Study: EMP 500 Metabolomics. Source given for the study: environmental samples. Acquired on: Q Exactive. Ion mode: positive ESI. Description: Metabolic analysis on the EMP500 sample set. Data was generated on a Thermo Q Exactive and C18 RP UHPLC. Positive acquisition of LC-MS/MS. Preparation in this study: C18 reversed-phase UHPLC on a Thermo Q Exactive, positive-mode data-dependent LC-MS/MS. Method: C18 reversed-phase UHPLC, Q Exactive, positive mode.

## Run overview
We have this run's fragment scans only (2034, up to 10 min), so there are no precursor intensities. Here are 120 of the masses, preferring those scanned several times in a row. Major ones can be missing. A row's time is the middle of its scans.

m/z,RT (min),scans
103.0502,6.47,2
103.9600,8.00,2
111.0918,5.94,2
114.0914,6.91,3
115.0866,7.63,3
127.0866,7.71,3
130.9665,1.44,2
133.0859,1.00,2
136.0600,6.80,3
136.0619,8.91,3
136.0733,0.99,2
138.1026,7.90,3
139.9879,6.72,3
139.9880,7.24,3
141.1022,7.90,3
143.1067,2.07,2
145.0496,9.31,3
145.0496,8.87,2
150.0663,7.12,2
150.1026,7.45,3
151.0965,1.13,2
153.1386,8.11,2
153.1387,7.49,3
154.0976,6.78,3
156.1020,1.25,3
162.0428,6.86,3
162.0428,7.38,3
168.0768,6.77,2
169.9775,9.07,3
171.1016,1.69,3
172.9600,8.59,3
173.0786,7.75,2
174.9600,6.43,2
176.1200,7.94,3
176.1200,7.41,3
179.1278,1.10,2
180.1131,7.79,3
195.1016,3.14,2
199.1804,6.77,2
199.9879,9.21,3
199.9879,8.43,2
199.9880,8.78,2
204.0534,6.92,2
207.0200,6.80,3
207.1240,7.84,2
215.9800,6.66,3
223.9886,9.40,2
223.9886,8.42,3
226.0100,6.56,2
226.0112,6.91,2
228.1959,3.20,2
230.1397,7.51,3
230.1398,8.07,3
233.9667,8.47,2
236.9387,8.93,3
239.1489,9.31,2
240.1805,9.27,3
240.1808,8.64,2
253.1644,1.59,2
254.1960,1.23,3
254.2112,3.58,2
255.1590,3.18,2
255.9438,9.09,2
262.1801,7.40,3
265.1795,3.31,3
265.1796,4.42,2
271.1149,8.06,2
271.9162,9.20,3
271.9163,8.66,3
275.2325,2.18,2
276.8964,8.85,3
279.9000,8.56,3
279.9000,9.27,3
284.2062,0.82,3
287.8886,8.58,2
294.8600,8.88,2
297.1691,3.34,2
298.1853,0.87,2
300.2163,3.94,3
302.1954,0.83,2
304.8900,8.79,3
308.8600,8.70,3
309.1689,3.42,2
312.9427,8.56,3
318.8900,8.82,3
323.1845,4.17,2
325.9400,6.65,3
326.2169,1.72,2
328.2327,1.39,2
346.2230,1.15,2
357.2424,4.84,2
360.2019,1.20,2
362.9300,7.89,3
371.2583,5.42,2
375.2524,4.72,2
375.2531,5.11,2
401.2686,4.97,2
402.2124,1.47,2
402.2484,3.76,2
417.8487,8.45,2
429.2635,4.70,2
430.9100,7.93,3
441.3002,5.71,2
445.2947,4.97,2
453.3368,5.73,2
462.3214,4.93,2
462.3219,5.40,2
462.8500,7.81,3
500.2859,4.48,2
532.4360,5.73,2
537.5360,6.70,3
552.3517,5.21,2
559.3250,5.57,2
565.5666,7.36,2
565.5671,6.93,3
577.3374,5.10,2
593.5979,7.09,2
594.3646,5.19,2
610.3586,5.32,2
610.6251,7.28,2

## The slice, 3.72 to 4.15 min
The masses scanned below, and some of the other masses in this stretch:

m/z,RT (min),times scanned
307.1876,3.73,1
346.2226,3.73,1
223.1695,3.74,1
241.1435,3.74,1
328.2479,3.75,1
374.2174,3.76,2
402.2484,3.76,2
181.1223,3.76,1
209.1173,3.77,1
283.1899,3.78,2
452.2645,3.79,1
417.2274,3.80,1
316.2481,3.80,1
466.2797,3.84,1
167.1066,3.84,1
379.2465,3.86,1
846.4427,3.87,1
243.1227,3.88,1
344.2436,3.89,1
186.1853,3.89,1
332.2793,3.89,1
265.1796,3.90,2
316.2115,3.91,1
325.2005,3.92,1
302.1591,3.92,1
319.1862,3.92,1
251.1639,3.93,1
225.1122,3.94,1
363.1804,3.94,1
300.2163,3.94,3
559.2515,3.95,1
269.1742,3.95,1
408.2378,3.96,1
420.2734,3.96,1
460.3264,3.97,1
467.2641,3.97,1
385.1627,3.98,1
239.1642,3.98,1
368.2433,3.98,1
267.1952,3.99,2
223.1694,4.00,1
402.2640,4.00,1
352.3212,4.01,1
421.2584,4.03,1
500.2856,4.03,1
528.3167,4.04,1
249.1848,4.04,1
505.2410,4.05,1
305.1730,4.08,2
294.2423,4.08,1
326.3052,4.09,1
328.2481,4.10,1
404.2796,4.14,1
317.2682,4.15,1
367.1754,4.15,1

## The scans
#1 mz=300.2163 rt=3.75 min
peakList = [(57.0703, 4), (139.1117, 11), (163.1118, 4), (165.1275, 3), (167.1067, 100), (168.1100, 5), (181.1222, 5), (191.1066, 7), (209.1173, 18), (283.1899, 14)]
Likely formula C16H26O4 ([M+NH4]+, ion C16H30NO4+). (p = 0.99).
Peaks:
- 139.1117 C9H15O+
- 163.1118 C11H15O+
- 167.1067 C10H15O2+
- 181.1222 C11H17O2+
- 283.1899 C16H27O4+ (loss of NH3)

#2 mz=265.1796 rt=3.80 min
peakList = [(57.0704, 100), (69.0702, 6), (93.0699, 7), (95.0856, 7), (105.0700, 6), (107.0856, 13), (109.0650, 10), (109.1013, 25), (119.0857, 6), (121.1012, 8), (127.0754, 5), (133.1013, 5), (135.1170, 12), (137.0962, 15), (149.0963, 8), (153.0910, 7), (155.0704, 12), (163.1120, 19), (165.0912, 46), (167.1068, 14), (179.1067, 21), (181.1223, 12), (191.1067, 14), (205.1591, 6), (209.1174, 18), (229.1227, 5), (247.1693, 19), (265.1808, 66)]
The ion is C16H25O3+. (p = 0.99).
Peaks:
- 57.0704 C4H9+
- 69.0702 C5H9+
- 93.0699 C7H9+
- 95.0856 C7H11+
- 105.0700 C8H9+
- 107.0856 C8H11+
- 109.0650 C7H9O+
- 109.1013 C8H13+
- 119.0857 C9H11+
- 121.1012 C9H13+
- 127.0754 C7H11O2+
- 133.1013 C10H13+
- 135.1170 C10H15+
- 137.0962 C9H13O+
- 149.0963 C10H13O+
- 153.0910 C9H13O2+
- 155.0704 C8H11O3+
- 163.1120 C11H15O+
- 165.0912 C10H13O2+
- 167.1068 C10H15O2+ (loss of C6H10O)
- 179.1067 C11H15O2+ (loss of C5H10O)
- 181.1223 C11H17O2+ (loss of C5H8O)
- 191.1067 C12H15O2+ (loss of C4H10O)
- 205.1591 C14H21O+ (loss of C2H4O2)
- 209.1174 C12H17O3+ (loss of C4H8)
- 247.1693 C16H23O2+ (loss of H2O)
- 265.1808 precursor

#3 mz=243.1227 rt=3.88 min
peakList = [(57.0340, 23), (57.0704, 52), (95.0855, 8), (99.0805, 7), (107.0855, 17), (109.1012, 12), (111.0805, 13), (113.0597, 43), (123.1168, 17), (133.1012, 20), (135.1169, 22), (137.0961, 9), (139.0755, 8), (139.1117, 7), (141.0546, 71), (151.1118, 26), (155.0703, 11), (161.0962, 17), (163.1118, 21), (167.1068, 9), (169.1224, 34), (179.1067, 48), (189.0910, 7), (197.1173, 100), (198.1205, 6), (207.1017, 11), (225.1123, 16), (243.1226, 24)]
The ion is C12H19O5+. (p = 1.00).
Peaks:
- 57.0340 C3H5O+
- 57.0704 C4H9+
- 95.0855 C7H11+
- 99.0805 C6H11O+
- 107.0855 C8H11+
- 109.1012 C8H13+
- 111.0805 C7H11O+
- 113.0597 C6H9O2+
- 123.1168 C9H15+
- 133.1012 C10H13+
- 135.1169 C10H15+
- 137.0961 C9H13O+
- 139.0755 C8H11O2+
- 139.1117 C9H15O+
- 141.0546 C7H9O3+
- 151.1118 C10H15O+ (loss of C2H4O4)
- 155.0703 C8H11O3+ (loss of C4H8O2)
- 161.0962 C11H13O+
- 163.1118 C11H15O+ (loss of CH4O4)
- 167.1068 C10H15O2+ (loss of C2H4O3)
- 169.1224 C10H17O2+ (loss of C2H2O3)
- 179.1067 C11H15O2+ (loss of CH2O2 + H2O)
- 189.0910 C12H13O2+ (loss of 3 H2O)
- 197.1173 C11H17O3+ (loss of CH2O2)
- 207.1017 C12H15O3+ (loss of 2 H2O)
- 225.1123 C12H17O4+ (loss of H2O)
- 243.1226 precursor

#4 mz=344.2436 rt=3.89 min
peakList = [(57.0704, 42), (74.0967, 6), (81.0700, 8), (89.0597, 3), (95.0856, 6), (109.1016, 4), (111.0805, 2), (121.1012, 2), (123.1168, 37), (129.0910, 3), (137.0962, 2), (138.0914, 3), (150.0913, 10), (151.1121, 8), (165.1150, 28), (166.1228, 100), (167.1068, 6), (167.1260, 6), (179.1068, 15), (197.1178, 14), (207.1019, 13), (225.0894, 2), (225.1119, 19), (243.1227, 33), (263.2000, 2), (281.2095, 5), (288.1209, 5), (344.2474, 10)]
The ion is C18H34NO5+. (p = 0.99).
Peaks:
- 57.0704 C4H9+
- 81.0700 C6H9+
- 95.0856 C7H11+
- 123.1168 C9H15+
- 150.0913 C9H12NO+
- 151.1121 C10H15O+
- 165.1150 C10H15NO+•
- 166.1228 C10H16NO+
- 167.1068 C10H15O2+
- 179.1068 C11H15O2+
- 197.1178 C11H17O3+
- 243.1227 C12H19O5+
- 344.2474 precursor

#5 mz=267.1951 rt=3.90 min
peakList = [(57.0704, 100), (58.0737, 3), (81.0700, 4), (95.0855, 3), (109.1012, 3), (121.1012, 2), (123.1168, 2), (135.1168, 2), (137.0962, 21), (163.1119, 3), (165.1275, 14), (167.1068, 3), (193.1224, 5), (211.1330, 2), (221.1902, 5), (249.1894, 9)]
Likely formula C16H26O3 ([M+H]+, ion C16H27O3+). (p = 0.90).
Peaks:
- 57.0704 C4H9+
- 137.0962 C9H13O+
- 165.1275 C11H17O+
- 193.1224 C12H17O2+ (loss of C4H10O)
- 221.1902 C15H25O+ (loss of CH2O2)

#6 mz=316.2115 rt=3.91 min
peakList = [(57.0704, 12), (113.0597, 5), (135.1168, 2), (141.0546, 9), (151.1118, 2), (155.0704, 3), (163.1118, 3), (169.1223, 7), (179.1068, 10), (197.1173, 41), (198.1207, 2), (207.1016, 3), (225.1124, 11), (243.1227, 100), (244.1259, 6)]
Likely formula C16H26O5 ([M+NH4]+, ion C16H30NO5+). (p = 0.97).
Peaks:
- 57.0704 C4H9+
- 113.0597 C6H9O2+
- 141.0546 C7H9O3+
- 169.1223 C10H17O2+
- 197.1173 C11H17O3+
- 243.1227 C12H19O5+ (loss of C4H11N)

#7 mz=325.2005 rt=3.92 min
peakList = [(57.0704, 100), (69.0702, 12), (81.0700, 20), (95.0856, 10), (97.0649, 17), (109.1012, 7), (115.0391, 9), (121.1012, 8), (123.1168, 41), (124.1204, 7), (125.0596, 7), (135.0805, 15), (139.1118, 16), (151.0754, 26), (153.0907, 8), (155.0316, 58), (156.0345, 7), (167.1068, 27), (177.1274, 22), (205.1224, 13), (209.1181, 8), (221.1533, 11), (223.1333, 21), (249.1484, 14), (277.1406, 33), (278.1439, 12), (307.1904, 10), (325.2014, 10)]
Tentative composition C18H29O5+. (p = 0.84).
Peaks:
- 57.0704 C4H9+
- 69.0702 C5H9+
- 81.0700 C6H9+
- 95.0856 C7H11+
- 97.0649 C6H9O+
- 109.1012 C8H13+
- 115.0391 C5H7O3+
- 121.1012 C9H13+
- 123.1168 C9H15+
- 125.0596 C7H9O2+
- 135.0805 C9H11O+
- 139.1118 C9H15O+
- 151.0754 C9H11O2+
- 153.0907 C9H13O2+
- 167.1068 C10H15O2+
- 177.1274 C12H17O+
- 205.1224 C13H17O2+
- 209.1181 C12H17O3+
- 221.1533 C14H21O2+
- 223.1333 C13H19O3+
- 249.1484 C15H21O3+ (loss of C3H8O2)
- 307.1904 C18H27O4+ (loss of H2O)
- 325.2014 precursor

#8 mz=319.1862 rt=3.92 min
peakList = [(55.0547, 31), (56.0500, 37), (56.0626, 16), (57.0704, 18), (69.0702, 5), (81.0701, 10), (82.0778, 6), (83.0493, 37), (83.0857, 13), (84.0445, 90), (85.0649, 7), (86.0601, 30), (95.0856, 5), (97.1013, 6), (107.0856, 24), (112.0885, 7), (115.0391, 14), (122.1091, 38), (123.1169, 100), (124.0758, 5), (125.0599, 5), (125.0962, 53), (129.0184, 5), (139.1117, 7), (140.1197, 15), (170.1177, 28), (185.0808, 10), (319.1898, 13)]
Likely formula C14H23NO6 ([M+NH4]+, ion C14H27N2O6+). Another ion of the same compound would help confirm this. (p = 0.83).
Peaks:
- 55.0547 C4H7+
- 56.0500 C3H6N+
- 57.0704 C4H9+
- 69.0702 C5H9+
- 81.0701 C6H9+
- 83.0493 C5H7O+
- 83.0857 C6H11+
- 84.0445 C4H6NO+
- 85.0649 C5H9O+
- 86.0601 C4H8NO+
- 95.0856 C7H11+
- 97.1013 C7H13+
- 107.0856 C8H11+
- 115.0391 C5H7O3+
- 123.1169 C9H15+
- 124.0758 C7H10NO+
- 125.0599 C7H9O2+
- 125.0962 C8H13O+
- 129.0184 C5H5O4+
- 139.1117 C9H15O+
- 170.1177 C9H16NO2+
- 185.0808 C9H13O4+
- 319.1898 precursor

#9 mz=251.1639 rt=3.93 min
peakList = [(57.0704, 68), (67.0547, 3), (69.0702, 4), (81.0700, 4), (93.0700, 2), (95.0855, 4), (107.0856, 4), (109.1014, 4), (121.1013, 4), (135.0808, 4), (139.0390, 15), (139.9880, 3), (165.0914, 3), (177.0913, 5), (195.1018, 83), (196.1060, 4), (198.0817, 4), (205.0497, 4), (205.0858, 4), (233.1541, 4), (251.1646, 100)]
Likely formula C15H22O3 ([M+H]+, ion C15H23O3+). (p = 0.94).
Peaks:
- 57.0704 C4H9+
- 69.0702 C5H9+
- 81.0700 C6H9+
- 95.0855 C7H11+
- 107.0856 C8H11+
- 109.1014 C8H13+
- 121.1013 C9H13+
- 135.0808 C9H11O+
- 139.0390 C7H7O3+
- 165.0914 C10H13O2+ (loss of C5H10O)
- 177.0913 C11H13O2+ (loss of C4H10O)
- 195.1018 C11H15O3+ (loss of C4H8)
- 233.1541 C15H21O2+ (loss of H2O)
- 251.1646 precursor

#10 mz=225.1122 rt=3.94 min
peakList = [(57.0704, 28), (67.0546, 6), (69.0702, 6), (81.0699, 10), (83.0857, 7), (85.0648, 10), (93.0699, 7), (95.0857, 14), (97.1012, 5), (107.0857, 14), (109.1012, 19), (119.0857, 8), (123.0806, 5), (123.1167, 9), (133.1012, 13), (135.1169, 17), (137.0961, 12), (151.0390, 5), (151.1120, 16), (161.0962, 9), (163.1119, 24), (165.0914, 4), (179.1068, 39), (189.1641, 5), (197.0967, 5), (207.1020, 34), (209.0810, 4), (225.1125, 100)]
The ion is C12H17O4+. (p = 1.00).
Peaks:
- 57.0704 C4H9+
- 67.0546 C5H7+
- 69.0702 C5H9+
- 81.0699 C6H9+
- 83.0857 C6H11+
- 85.0648 C5H9O+
- 93.0699 C7H9+
- 95.0857 C7H11+
- 97.1012 C7H13+
- 107.0857 C8H11+
- 109.1012 C8H13+
- 119.0857 C9H11+
- 123.0806 C8H11O+
- 123.1167 C9H15+
- 133.1012 C10H13+ (loss of C2H4O4)
- 135.1169 C10H15+ (loss of C2H2O4)
- 137.0961 C9H13O+ (loss of C3H4O3)
- 151.0390 C8H7O3+ (loss of C4H10O)
- 151.1120 C10H15O+ (loss of C2H2O3)
- 161.0962 C11H13O+ (loss of CH2O2 + H2O)
- 163.1119 C11H15O+ (loss of CH2O3)
- 165.0914 C10H13O2+ (loss of C2H4O2)
- 179.1068 C11H15O2+ (loss of CH2O2)
- 207.1020 C12H15O3+ (loss of H2O)
- 209.0810 C11H13O4+ (loss of CH4)
- 225.1125 precursor

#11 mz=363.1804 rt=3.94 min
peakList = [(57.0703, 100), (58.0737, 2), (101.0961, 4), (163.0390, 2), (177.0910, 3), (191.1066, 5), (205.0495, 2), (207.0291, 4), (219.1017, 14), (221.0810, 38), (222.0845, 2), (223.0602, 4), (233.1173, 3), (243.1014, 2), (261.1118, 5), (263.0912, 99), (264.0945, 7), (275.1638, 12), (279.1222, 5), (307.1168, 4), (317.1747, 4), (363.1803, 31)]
Likely formula C20H26O6 ([M+H]+, ion C20H27O6+). (p = 0.88).
Peaks:
- 57.0703 C4H9+
- 191.1066 C12H15O2+
- 207.0291 C10H7O5+
- 219.1017 C13H15O3+
- 221.0810 C12H13O4+
- 223.0602 C11H11O5+
- 261.1118 C15H17O4+
- 263.0912 C14H15O5+
- 275.1638 C17H23O3+ (loss of C3H4O3)
- 279.1222 C15H19O5+ (loss of C5H8O)
- 307.1168 C16H19O6+ (loss of C4H8)
- 363.1803 precursor

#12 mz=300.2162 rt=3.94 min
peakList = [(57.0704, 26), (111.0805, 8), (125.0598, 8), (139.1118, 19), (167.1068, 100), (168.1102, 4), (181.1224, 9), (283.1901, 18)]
The ion is C16H30NO4+. (p = 1.00).
Peaks:
- 57.0704 C4H9+
- 111.0805 C7H11O+
- 125.0598 C7H9O2+
- 139.1118 C9H15O+
- 167.1068 C10H15O2+
- 181.1224 C11H17O2+
- 283.1901 C16H27O4+ (loss of NH3)

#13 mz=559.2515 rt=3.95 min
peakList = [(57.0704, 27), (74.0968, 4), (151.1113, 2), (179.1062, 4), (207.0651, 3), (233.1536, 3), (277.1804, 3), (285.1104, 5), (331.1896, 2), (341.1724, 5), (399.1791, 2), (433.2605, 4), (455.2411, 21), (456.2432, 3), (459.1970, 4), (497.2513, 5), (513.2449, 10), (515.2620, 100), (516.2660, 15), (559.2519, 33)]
Likely formula C28H40O10 ([M+Na]+, ion C28H40NaO10+). (p = 0.97).
Peaks:
- 57.0704 C4H9+
- 285.1104 C15H18NaO4+
- 341.1724 C19H26NaO4+
- 497.2513 C27H38NaO7+ (loss of CH2O3)
- 513.2449 C27H38NaO8+ (loss of CH2O2)
- 515.2620 C27H40NaO8+ (loss of CO2)
- 559.2519 precursor

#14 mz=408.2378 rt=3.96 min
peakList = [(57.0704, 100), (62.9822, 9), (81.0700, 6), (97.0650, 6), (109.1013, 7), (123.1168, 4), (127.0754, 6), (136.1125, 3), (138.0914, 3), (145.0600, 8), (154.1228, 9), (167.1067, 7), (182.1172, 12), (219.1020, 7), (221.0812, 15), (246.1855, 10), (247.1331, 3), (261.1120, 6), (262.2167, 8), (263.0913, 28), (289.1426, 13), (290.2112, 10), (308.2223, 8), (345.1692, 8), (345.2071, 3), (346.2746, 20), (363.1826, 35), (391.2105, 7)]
Tentative composition C22H34NO6+. (p = 0.62).
Peaks:
- 57.0704 C4H9+
- 81.0700 C6H9+
- 97.0650 C6H9O+
- 109.1013 C8H13+
- 127.0754 C7H11O2+
- 154.1228 C9H16NO+
- 167.1067 C10H15O2+
- 182.1172 C10H16NO2+
- 219.1020 C13H15O3+
- 221.0812 C12H13O4+
- 246.1855 C16H24NO+
- 261.1120 C15H17O4+
- 262.2167 C17H28NO+
- 263.0913 C14H15O5+
- 289.1426 C17H21O4+
- 290.2112 C18H28NO2+
- 308.2223 C18H30NO3+
- 345.1692 C20H25O5+
- 363.1826 C20H27O6+ (loss of C2H7N)
- 391.2105 C22H31O6+ (loss of NH3)

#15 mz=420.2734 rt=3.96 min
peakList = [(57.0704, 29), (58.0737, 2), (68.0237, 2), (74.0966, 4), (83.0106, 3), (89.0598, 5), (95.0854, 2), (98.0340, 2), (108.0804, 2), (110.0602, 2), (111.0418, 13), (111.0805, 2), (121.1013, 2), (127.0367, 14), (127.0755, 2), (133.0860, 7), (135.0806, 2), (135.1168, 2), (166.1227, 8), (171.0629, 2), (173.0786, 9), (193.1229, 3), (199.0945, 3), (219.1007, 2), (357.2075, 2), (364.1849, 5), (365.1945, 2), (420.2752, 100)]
Tentative composition C24H38NO5+. Another ion of the same compound would help confirm this. (p = 0.78).
Peaks:
- 57.0704 C4H9+
- 74.0966 C4H12N+
- 95.0854 C7H11+
- 108.0804 C7H10N+
- 110.0602 C6H8NO+
- 111.0805 C7H11O+
- 121.1013 C9H13+
- 127.0755 C7H11O2+
- 135.0806 C9H11O+
- 135.1168 C10H15+
- 166.1227 C10H16NO+
- 193.1229 C12H17O2+
- 219.1007 C13H15O3+
- 357.2075 C22H29O4+
- 420.2752 precursor

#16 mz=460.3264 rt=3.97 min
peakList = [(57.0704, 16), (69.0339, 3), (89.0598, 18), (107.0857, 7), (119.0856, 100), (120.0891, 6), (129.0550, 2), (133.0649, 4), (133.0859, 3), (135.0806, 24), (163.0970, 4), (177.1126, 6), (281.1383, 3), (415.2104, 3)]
Tentative composition C24H46NO7+. Another ion of the same compound would help confirm this. (p = 0.56).
Peaks:
- 57.0704 C4H9+
- 107.0857 C8H11+
- 119.0856 C9H11+
- 135.0806 C9H11O+

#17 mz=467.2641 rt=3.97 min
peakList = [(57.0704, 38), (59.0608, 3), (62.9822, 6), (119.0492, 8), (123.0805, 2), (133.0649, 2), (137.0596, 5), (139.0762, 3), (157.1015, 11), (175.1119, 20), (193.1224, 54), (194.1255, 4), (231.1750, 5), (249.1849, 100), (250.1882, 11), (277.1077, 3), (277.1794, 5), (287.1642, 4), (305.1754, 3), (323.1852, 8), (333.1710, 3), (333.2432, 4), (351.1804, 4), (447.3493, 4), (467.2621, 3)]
Tentative composition C25H39O8+. (p = 0.56).
Peaks:
- 57.0704 C4H9+
- 119.0492 C8H7O+
- 137.0596 C8H9O2+
- 157.1015 C12H13+
- 175.1119 C12H15O+
- 193.1224 C12H17O2+
- 231.1750 C16H23O+
- 249.1849 C16H25O2+
- 277.1794 C17H25O3+
- 287.1642 C18H23O3+
- 323.1852 C18H27O5+
- 351.1804 C19H27O6+
- 467.2621 precursor

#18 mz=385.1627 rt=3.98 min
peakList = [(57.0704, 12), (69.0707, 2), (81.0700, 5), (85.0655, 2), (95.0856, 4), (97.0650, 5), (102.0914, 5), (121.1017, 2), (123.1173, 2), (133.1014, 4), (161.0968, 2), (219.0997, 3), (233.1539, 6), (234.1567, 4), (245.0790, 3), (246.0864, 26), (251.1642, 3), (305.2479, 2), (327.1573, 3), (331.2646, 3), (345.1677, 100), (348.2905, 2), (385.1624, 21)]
Comes out with scan 11, and together they fit one molecule, C20H26O6, as [M+H]+ there and [M+Na]+ here. That would make the ion C20H26NaO6+.
Peaks:
- 57.0704 C4H9+
- 81.0700 C6H9+
- 95.0856 C7H11+
- 97.0650 C6H9O+
- 233.1539 C15H21O2+
- 246.0864 C12H15NaO4+•
- 385.1624 precursor

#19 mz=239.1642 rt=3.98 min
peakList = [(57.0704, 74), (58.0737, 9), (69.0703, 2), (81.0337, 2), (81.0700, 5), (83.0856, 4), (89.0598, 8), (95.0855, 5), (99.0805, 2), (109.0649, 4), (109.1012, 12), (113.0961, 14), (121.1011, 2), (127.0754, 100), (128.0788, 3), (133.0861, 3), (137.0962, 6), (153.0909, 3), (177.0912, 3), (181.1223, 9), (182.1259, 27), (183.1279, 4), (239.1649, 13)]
Likely formula C14H22O3 ([M+H]+, ion C14H23O3+). (p = 0.81).
Peaks:
- 57.0704 C4H9+
- 81.0700 C6H9+
- 83.0856 C6H11+
- 95.0855 C7H11+
- 109.0649 C7H9O+
- 109.1012 C8H13+
- 113.0961 C7H13O+
- 127.0754 C7H11O2+
- 137.0962 C9H13O+
- 181.1223 C11H17O2+ (loss of C3H6O)
- 239.1649 precursor

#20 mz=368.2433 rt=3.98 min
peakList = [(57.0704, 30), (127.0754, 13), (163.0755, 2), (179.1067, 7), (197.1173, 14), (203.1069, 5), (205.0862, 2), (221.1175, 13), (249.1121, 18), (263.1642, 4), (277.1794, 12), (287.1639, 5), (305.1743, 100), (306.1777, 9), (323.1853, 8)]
Likely formula C20H30O5 ([M+NH4]+, ion C20H34NO5+). (p = 0.93).
Peaks:
- 57.0704 C4H9+
- 127.0754 C7H11O2+
- 179.1067 C11H15O2+
- 197.1173 C11H17O3+
- 221.1175 C13H17O3+
- 277.1794 C17H25O3+ (loss of C3H9NO2)
- 287.1639 C18H23O3+
- 305.1743 C18H25O4+
- 323.1853 C18H27O5+ (loss of C2H7N)

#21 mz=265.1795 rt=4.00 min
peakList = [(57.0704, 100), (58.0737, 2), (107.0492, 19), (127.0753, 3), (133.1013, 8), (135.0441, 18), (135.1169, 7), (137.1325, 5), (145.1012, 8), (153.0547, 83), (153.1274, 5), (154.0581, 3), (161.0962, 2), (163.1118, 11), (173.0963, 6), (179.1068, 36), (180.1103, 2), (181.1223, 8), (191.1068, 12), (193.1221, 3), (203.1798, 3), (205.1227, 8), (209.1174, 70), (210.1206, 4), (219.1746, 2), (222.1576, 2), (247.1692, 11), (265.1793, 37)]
The ion is C16H25O3+. (p = 0.99).
Peaks:
- 57.0704 C4H9+
- 107.0492 C7H7O+
- 133.1013 C10H13+
- 135.0441 C8H7O2+
- 135.1169 C10H15+
- 137.1325 C10H17+
- 145.1012 C11H13+
- 153.0547 C8H9O3+
- 153.1274 C10H17O+
- 163.1118 C11H15O+
- 179.1068 C11H15O2+ (loss of C5H10O)
- 181.1223 C11H17O2+ (loss of C5H8O)
- 191.1068 C12H15O2+ (loss of C4H10O)
- 205.1227 C13H17O2+ (loss of C3H8O)
- 209.1174 C12H17O3+ (loss of C4H8)
- 247.1692 C16H23O2+ (loss of H2O)
- 265.1793 precursor

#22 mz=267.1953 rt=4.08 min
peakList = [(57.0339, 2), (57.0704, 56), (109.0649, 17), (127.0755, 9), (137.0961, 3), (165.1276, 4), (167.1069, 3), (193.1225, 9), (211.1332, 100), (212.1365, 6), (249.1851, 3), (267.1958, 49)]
The ion is C16H27O3+. (p = 0.99).
Peaks:
- 57.0704 C4H9+
- 109.0649 C7H9O+
- 127.0755 C7H11O2+
- 165.1276 C11H17O+
- 193.1225 C12H17O2+ (loss of C4H10O)
- 211.1332 C12H19O3+ (loss of C4H8)
- 267.1958 precursor

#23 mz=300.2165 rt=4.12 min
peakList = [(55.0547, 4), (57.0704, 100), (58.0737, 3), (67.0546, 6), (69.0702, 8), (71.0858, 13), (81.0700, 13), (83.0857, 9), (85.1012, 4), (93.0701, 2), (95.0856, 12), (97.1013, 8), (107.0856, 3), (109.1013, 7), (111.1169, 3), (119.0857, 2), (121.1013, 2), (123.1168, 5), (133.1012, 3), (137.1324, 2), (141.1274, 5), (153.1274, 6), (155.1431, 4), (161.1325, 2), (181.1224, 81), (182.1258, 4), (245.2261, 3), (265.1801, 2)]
Likely formula C16H26O4 ([M+NH4]+, ion C16H30NO4+). (p = 0.93).
Peaks:
- 57.0704 C4H9+
- 67.0546 C5H7+
- 69.0702 C5H9+
- 71.0858 C5H11+
- 81.0700 C6H9+
- 83.0857 C6H11+
- 95.0856 C7H11+
- 97.1013 C7H13+
- 109.1013 C8H13+
- 123.1168 C9H15+
- 141.1274 C9H17O+
- 153.1274 C10H17O+
- 155.1431 C10H19O+
- 181.1224 C11H17O2+

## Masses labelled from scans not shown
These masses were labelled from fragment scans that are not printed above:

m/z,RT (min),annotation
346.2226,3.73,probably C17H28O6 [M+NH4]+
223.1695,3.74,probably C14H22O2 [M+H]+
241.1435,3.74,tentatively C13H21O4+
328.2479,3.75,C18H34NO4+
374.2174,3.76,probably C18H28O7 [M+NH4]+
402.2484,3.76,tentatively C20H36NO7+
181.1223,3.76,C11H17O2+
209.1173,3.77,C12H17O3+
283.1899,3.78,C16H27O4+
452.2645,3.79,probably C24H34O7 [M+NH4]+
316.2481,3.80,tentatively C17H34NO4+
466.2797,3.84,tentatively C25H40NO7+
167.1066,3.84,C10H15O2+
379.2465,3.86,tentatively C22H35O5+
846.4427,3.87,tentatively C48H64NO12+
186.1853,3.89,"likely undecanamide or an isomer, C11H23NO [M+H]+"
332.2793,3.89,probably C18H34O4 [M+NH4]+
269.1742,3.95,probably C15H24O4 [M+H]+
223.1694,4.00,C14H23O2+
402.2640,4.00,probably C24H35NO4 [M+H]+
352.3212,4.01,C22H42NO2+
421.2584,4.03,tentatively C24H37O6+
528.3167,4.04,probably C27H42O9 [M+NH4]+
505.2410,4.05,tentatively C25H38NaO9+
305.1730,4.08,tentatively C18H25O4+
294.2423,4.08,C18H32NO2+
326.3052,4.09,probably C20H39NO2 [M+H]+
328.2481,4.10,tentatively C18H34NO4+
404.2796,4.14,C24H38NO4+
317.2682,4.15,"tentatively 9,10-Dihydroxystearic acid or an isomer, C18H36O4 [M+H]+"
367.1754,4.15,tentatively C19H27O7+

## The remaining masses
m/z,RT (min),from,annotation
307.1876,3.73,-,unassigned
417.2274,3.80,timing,probably [M+H-H2O]+ of the molecule that gives 452.2645 (C24H34O7)
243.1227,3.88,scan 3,C12H19O5+
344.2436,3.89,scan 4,C18H34NO5+
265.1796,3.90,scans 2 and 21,C16H25O3+
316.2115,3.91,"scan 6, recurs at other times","probably C16H26O5 [M+NH4]+ (perhaps background, or a peak's tail)"
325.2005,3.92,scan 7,tentatively C18H29O5+
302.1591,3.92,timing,probably [M+H]+ of the molecule that gives 319.1862 (C14H23NO6)
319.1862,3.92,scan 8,probably C14H23NO6 [M+NH4]+
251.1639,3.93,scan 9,probably C15H22O3 [M+H]+
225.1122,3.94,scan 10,C12H17O4+
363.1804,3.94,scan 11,probably C20H26O6 [M+H]+
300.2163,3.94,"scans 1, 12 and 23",probably C16H26O4 [M+NH4]+
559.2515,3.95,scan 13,probably C28H40O10 [M+Na]+
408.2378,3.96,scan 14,tentatively C22H34NO6+
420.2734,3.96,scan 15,tentatively C24H38NO5+
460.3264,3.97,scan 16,tentatively C24H46NO7+
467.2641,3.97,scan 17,tentatively C25H39O8+
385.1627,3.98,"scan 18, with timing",probably [M+Na]+ of the molecule that gives 363.1804 (C20H26O6)
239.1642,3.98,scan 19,probably C14H22O3 [M+H]+
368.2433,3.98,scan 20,probably C20H30O5 [M+NH4]+
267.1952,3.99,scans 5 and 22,probably C16H26O3 [M+H]+
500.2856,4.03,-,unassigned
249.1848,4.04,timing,probably [M+H-H2O]+ of the molecule that gives 267.1952 (C16H26O3)

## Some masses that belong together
- At 3.79 min, 2 masses probably come from one molecule, C24H34O7: 452.2645 [M+NH4]+ and 417.2274 [M+H-H2O]+.
- At 3.92 min, 2 masses probably come from one molecule, C14H23NO6: 319.1862 [M+NH4]+ and 302.1591 [M+H]+.
- At 3.94 min, 2 masses probably come from one molecule, C20H26O6: 363.1804 [M+H]+ and 385.1627 [M+Na]+.
- At 3.99 min, 2 masses probably come from one molecule, C16H26O3: 267.1952 [M+H]+ and 249.1848 [M+H-H2O]+.